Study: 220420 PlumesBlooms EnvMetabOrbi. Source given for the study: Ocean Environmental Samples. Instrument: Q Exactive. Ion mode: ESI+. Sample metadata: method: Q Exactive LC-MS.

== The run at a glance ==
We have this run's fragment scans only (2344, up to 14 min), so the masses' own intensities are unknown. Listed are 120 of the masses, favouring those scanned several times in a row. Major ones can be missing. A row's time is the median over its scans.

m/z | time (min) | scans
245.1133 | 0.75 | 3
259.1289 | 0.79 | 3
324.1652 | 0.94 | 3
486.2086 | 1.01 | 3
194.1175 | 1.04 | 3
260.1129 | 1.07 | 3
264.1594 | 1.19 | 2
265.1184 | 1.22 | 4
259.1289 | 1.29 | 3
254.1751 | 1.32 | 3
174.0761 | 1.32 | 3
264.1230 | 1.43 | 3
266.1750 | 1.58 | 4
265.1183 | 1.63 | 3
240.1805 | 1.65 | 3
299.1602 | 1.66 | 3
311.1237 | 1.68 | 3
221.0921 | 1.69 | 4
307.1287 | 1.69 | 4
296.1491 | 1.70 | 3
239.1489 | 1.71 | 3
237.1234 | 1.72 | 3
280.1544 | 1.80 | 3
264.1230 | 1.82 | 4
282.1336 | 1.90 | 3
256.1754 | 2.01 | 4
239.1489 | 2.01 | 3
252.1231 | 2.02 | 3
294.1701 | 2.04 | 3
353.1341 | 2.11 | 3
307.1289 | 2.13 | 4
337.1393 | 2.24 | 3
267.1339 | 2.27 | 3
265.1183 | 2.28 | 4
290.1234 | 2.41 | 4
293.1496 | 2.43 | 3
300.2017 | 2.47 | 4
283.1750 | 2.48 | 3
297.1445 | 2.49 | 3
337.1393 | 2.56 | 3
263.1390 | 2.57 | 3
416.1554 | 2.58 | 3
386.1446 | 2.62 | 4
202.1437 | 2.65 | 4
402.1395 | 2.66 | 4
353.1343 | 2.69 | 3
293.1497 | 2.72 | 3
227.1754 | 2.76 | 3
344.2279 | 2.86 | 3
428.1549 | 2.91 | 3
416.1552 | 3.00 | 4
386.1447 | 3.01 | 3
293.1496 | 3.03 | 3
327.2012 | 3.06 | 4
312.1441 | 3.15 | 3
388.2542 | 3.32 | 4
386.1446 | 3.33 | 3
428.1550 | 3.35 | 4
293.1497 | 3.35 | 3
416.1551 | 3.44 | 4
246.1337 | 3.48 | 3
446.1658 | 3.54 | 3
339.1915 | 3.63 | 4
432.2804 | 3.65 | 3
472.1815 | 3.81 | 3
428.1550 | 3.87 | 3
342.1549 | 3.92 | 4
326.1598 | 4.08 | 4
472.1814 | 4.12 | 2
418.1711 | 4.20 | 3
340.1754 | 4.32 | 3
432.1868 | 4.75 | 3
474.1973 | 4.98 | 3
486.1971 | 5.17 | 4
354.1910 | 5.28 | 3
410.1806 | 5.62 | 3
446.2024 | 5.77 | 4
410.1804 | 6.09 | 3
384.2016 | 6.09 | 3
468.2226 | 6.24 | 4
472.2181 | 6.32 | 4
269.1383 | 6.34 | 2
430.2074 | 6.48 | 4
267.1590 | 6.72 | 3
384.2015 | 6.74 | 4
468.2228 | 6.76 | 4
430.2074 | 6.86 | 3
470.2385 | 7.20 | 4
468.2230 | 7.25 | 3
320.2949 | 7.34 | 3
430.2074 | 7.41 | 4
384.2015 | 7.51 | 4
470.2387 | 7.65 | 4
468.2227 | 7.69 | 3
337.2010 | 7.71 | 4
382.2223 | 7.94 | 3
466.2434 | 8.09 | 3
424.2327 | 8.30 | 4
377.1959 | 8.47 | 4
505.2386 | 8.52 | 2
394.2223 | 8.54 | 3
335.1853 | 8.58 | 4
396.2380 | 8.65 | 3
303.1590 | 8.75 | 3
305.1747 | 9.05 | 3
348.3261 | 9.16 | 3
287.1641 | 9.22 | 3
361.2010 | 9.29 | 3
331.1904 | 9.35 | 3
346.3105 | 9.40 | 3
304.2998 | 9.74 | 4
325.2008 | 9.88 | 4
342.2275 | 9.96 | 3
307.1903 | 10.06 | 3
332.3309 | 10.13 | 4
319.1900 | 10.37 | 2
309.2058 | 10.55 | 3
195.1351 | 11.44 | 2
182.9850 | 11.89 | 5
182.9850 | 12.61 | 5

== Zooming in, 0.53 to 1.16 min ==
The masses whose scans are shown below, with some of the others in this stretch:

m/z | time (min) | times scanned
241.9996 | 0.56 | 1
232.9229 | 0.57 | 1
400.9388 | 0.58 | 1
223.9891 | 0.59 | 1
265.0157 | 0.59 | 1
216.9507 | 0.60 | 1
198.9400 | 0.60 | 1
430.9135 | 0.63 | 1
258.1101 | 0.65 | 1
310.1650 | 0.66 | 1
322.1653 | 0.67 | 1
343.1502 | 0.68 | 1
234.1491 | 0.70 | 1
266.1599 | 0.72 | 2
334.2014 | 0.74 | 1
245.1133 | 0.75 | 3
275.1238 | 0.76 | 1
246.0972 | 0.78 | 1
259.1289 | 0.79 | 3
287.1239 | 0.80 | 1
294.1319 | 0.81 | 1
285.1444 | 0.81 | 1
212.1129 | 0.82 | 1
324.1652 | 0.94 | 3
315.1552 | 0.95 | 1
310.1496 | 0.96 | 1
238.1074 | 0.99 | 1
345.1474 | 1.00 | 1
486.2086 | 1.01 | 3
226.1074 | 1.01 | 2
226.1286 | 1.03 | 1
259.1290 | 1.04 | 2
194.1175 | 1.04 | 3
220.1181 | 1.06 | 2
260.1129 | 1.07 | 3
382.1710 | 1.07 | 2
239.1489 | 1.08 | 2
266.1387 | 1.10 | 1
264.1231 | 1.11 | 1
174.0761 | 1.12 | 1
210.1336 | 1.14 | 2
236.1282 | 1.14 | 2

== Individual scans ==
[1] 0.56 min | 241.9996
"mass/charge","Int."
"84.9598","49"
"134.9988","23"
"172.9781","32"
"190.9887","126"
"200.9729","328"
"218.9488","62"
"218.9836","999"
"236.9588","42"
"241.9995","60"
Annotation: Reads as inorganic or metal-containing ion. Estimated probability 0.80.

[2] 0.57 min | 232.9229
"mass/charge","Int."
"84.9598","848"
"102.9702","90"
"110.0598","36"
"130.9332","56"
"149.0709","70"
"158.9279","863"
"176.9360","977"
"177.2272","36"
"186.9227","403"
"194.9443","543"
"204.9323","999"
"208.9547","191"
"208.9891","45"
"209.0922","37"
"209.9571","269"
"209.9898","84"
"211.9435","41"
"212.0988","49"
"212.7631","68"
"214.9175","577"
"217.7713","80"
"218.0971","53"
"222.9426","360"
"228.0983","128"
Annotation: Reads as inorganic or metal-containing ion. Estimated probability 0.80.

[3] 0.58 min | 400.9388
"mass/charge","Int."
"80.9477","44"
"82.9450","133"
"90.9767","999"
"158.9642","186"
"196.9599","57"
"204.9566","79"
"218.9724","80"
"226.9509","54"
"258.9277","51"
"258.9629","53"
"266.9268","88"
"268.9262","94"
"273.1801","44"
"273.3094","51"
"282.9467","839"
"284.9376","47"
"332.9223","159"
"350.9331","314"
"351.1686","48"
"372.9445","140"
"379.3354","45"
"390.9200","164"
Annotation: Reads as inorganic or metal-containing ion. Estimated probability 0.80.

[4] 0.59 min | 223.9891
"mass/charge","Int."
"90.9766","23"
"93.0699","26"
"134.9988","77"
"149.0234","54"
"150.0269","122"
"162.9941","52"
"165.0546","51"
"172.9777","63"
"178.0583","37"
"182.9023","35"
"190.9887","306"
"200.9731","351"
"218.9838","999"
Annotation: Reads as metal adduct ion. Estimated probability 0.58.

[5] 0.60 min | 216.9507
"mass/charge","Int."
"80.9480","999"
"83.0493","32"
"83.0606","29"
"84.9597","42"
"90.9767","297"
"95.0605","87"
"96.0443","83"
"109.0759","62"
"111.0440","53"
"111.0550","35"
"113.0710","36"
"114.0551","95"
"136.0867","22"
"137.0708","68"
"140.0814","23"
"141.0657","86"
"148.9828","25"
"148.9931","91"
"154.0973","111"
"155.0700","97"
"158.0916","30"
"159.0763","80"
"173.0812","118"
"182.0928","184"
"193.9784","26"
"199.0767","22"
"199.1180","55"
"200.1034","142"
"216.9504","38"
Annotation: Reads as inorganic or metal-containing ion. Estimated probability 0.80.

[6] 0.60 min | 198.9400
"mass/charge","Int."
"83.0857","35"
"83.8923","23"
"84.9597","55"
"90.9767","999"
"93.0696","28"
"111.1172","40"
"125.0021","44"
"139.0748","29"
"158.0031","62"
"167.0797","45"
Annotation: Reads as inorganic or metal-containing ion. A better scan would help confirm this. Estimated probability 0.78.

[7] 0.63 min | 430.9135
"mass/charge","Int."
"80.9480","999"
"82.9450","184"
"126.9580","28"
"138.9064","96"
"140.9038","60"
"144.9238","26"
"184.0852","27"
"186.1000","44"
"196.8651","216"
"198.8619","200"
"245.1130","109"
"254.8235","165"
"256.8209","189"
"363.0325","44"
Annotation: Reads as salt cluster ion. Estimated probability 0.80.

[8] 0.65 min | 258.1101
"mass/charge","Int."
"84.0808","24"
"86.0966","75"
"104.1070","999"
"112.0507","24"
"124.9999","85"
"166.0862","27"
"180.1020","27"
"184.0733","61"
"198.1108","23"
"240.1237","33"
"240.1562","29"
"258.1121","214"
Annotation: By mass alone: 104.1070 C5H14NO+, 86.0966 C5H12N+. Candidate ion formulas, none certain: C8H21NO6P+ 0.33. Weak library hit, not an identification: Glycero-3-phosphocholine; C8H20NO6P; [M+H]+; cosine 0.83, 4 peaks.

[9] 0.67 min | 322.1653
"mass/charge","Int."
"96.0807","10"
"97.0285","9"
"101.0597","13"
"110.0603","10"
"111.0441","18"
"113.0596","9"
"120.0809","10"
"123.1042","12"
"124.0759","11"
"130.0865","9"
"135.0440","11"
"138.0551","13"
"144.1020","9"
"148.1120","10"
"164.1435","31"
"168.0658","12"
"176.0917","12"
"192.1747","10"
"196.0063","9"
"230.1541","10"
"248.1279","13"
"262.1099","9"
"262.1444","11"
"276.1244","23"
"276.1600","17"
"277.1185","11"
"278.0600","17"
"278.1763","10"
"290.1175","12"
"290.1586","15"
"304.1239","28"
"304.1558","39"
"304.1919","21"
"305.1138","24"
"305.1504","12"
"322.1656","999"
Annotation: Tentative composition C17H24NO5+. The call may need more than this one scan. Estimated probability 0.50.
Annotated peaks: 322.1656 = C17H24NO5+ (precursor); 276.1600 = C16H22NO3+ loss of CH2O2; 262.1444 = C15H20NO3+ loss of C2H4O2; 248.1279 = C14H18NO3+ loss of C3H6O2; 230.1541 = C15H20NO+ loss of C2H4O4; 192.1747 = C13H22N+ loss of C4H2O5; 176.0917 = C7H14NO4+ loss of C10H10O; 168.0658 = C8H10NO3+ loss of C9H14O2; 164.1435 = C11H18N+ loss of C6H6O5; 148.1120 = C10H14N+ loss of C7H10O5; 144.1020 = C7H14NO2+ loss of C10H10O3; 138.0551 = C7H8NO2+ loss of C10H16O3; 135.0440 = C8H7O2+ loss of C9H17NO3; 130.0865 = C6H12NO2+ loss of C11H12O3; 124.0759 = C7H10NO+ loss of C10H14O4; 120.0809 = C8H10N+; 113.0596 = C6H9O2+; 111.0441 = C6H7O2+; 110.0603 = C6H8NO+; 101.0597 = C5H9O2+; 97.0285 = C5H5O2+; 96.0807 = C6H10N+

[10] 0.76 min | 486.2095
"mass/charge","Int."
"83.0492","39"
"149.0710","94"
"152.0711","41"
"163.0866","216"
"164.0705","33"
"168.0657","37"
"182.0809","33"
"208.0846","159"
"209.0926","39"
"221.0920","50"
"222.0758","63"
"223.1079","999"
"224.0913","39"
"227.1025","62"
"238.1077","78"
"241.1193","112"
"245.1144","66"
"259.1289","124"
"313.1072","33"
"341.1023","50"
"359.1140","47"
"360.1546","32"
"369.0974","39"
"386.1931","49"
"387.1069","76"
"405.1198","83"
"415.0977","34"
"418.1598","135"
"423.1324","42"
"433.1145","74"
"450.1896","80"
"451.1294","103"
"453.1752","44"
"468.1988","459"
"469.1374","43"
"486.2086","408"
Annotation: Tentative composition C21H32N3O10+. Estimated probability 0.59.
Annotated peaks: 486.2086 = C21H32N3O10+ (precursor); 468.1988 = C21H30N3O9+ loss of H2O; 418.1598 = C20H24N3O7+; 386.1931 = C17H28N3O7+ loss of C4H4O3; 341.1023 = C19H17O6+; 259.1289 = C11H19N2O5+; 241.1193 = C11H17N2O4+; 238.1077 = C12H16NO4+; 227.1025 = C10H15N2O4+; 223.1079 = C11H15N2O3+; 222.0758 = C11H12NO4+; 221.0920 = C11H13N2O3+; 208.0846 = C10H12N2O3+•; 163.0866 = C9H11N2O+; 152.0711 = C8H10NO2+; 149.0710 = C8H9N2O+

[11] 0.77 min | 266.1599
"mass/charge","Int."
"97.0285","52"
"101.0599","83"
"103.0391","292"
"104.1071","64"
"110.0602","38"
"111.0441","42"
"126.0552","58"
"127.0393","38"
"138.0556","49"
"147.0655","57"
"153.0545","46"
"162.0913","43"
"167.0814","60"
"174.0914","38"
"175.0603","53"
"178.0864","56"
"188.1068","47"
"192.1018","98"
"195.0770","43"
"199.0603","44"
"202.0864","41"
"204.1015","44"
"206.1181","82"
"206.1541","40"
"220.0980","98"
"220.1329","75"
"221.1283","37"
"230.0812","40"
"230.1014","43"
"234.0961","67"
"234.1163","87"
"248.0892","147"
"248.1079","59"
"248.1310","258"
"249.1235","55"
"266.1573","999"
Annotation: Tentative composition C11H24NO6+. The call may need more than this one scan.

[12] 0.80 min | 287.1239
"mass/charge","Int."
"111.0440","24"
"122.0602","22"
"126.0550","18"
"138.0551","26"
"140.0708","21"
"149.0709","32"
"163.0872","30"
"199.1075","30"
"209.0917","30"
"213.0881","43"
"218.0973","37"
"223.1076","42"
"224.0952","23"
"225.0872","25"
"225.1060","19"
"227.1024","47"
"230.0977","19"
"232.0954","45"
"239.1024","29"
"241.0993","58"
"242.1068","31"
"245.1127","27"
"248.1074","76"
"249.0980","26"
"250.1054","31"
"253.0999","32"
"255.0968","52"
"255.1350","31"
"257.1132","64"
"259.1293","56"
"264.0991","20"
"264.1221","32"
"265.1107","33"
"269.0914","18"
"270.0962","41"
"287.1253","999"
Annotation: Composition C12H19N2O6+; not identified further. Another ion of the same compound would help confirm this.

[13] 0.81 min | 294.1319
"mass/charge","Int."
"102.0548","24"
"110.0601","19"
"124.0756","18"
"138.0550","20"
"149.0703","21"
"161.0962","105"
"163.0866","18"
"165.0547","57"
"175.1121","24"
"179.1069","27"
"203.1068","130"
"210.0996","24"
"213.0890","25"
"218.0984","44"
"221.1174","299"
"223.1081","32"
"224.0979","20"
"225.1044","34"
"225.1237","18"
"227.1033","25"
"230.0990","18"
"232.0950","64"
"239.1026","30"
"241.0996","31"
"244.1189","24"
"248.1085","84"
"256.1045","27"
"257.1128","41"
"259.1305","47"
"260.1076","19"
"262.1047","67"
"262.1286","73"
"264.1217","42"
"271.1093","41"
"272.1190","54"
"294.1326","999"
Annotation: Losses from the precursor: CH2O to 264.1217, CH4O to 262.1047. By mass alone: 138.0550 C7H8NO2+, 124.0756 C7H10NO+, 110.0601 C6H8NO+, 102.0548 C4H8NO2+.

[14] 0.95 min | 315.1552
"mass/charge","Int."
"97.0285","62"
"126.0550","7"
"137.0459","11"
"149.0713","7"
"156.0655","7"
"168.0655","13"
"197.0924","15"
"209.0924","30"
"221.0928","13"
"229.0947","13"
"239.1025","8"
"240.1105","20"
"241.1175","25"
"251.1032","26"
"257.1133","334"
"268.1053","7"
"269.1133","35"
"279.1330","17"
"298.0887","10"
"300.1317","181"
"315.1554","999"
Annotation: Likely formula C14H22N2O6 ([M+H]+, ion C14H23N2O6+). Estimated probability 0.87.
Annotated peaks: 315.1554 = C14H23N2O6+ (precursor); 300.1317 = C13H20N2O6+•; 269.1133 = C12H17N2O5+ loss of C2H6O; 257.1133 = C11H17N2O5+ loss of C3H6O; 251.1032 = C12H15N2O4+; 241.1175 = C11H17N2O4+ loss of C3H6O2; 209.0924 = C10H13N2O3+ loss of C4H10O3; 197.0924 = C9H13N2O3+ loss of C5H10O3; 97.0285 = C5H5O2+

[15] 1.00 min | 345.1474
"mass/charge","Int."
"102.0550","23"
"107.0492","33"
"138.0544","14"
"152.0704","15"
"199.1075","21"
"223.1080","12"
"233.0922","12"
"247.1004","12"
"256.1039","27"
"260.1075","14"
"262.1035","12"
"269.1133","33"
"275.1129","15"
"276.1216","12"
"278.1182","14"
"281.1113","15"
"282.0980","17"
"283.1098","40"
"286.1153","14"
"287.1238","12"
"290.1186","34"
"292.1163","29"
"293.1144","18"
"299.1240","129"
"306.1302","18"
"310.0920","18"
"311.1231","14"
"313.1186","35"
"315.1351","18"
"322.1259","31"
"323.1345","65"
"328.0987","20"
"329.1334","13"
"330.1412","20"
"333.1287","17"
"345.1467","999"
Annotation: By mass alone: 152.0704 C8H10NO2+, 107.0492 C7H7O+, 102.0550 C4H8NO2+.

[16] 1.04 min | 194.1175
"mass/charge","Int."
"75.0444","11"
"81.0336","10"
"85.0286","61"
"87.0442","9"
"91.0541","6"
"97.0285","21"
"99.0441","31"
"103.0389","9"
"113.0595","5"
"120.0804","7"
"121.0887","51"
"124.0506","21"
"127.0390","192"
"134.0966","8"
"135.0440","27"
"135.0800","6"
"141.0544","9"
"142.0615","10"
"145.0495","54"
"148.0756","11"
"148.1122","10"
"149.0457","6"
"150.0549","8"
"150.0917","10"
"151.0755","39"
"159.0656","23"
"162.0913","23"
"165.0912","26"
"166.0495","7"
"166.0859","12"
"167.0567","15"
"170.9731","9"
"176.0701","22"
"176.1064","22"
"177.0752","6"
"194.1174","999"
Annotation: Losses from the precursor: H2O to 176.1064, CH4O to 162.0913, C3H9N to 135.0440. By mass alone: 165.0912 C10H13O2+, 151.0755 C9H11O2+, 150.0917 C9H12NO+, 148.1122 C10H14N+, 124.0506 C5H6N3O+, 99.0441 C5H7O2+, 97.0285 C5H5O2+, 85.0286 C4H5O2+, 81.0336 C5H5O+, 75.0444 C3H7O2+.

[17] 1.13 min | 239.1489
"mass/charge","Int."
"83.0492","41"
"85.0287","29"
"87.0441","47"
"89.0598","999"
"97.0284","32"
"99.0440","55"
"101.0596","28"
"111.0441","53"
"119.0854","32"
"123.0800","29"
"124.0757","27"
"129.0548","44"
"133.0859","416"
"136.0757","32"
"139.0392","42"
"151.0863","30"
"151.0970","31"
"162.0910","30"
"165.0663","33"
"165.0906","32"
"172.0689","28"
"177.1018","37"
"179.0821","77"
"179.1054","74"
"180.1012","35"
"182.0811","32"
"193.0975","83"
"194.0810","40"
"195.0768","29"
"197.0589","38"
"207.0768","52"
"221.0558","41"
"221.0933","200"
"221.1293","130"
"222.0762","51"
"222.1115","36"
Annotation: By mass alone: 133.0859 C6H13O3+, 89.0598 C4H9O2+. Candidate ion formulas, none certain: C10H23O6+ 0.35. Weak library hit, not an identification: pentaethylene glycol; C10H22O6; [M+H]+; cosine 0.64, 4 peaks.

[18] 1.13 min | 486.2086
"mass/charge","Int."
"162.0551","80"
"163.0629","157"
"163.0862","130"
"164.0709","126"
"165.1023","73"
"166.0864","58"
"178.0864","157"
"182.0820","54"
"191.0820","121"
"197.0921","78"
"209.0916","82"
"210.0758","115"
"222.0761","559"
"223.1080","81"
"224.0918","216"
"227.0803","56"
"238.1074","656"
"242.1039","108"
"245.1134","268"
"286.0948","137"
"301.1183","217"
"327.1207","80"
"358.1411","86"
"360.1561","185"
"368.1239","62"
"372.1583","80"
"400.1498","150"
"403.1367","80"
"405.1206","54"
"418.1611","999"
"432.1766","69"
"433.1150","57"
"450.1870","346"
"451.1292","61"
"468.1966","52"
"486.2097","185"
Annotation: Losses from the precursor: 2 H2O to 450.1870. By mass alone: 166.0864 C9H12NO2+, 165.1023 C9H13N2O+, 163.0862 C9H11N2O+.

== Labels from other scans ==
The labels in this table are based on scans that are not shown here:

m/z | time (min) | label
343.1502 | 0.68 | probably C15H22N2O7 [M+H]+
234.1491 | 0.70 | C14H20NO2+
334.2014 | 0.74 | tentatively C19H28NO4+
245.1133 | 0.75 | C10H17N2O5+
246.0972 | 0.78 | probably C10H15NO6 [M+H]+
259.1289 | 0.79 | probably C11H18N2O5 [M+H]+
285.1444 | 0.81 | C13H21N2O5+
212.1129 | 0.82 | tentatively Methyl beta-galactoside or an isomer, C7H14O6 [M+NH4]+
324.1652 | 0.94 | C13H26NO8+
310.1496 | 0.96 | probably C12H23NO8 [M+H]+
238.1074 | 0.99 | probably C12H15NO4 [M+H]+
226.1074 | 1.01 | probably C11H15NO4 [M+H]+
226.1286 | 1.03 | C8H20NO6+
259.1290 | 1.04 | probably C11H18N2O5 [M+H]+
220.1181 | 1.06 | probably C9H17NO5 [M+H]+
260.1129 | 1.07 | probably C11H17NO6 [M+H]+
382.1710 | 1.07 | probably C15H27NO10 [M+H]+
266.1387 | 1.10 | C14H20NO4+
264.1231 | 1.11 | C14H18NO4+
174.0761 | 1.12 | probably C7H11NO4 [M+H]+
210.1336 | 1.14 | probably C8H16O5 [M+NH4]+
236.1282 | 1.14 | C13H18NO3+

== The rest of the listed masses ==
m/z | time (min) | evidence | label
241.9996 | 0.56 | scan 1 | probably an inorganic or metal-containing ion
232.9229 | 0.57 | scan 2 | probably an inorganic or metal-containing ion
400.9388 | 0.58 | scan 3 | probably an inorganic or metal-containing ion
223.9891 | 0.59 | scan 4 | probably a metal adduct ion
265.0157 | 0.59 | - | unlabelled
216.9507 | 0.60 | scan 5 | probably an inorganic or metal-containing ion
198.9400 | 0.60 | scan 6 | probably an inorganic or metal-containing ion
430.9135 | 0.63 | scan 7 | probably a salt cluster ion
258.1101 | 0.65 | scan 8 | unlabelled
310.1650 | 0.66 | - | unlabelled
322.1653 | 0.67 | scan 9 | tentatively C17H24NO5+
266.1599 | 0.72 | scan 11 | tentatively C11H24NO6+
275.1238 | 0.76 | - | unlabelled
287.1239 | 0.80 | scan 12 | probably C12H19N2O6+
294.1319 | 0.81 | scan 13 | unlabelled
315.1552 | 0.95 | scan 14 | probably C14H22N2O6 [M+H]+
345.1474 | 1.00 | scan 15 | unlabelled
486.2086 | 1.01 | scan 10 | tentatively C21H32N3O10+
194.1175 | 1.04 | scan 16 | unlabelled
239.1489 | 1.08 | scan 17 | unlabelled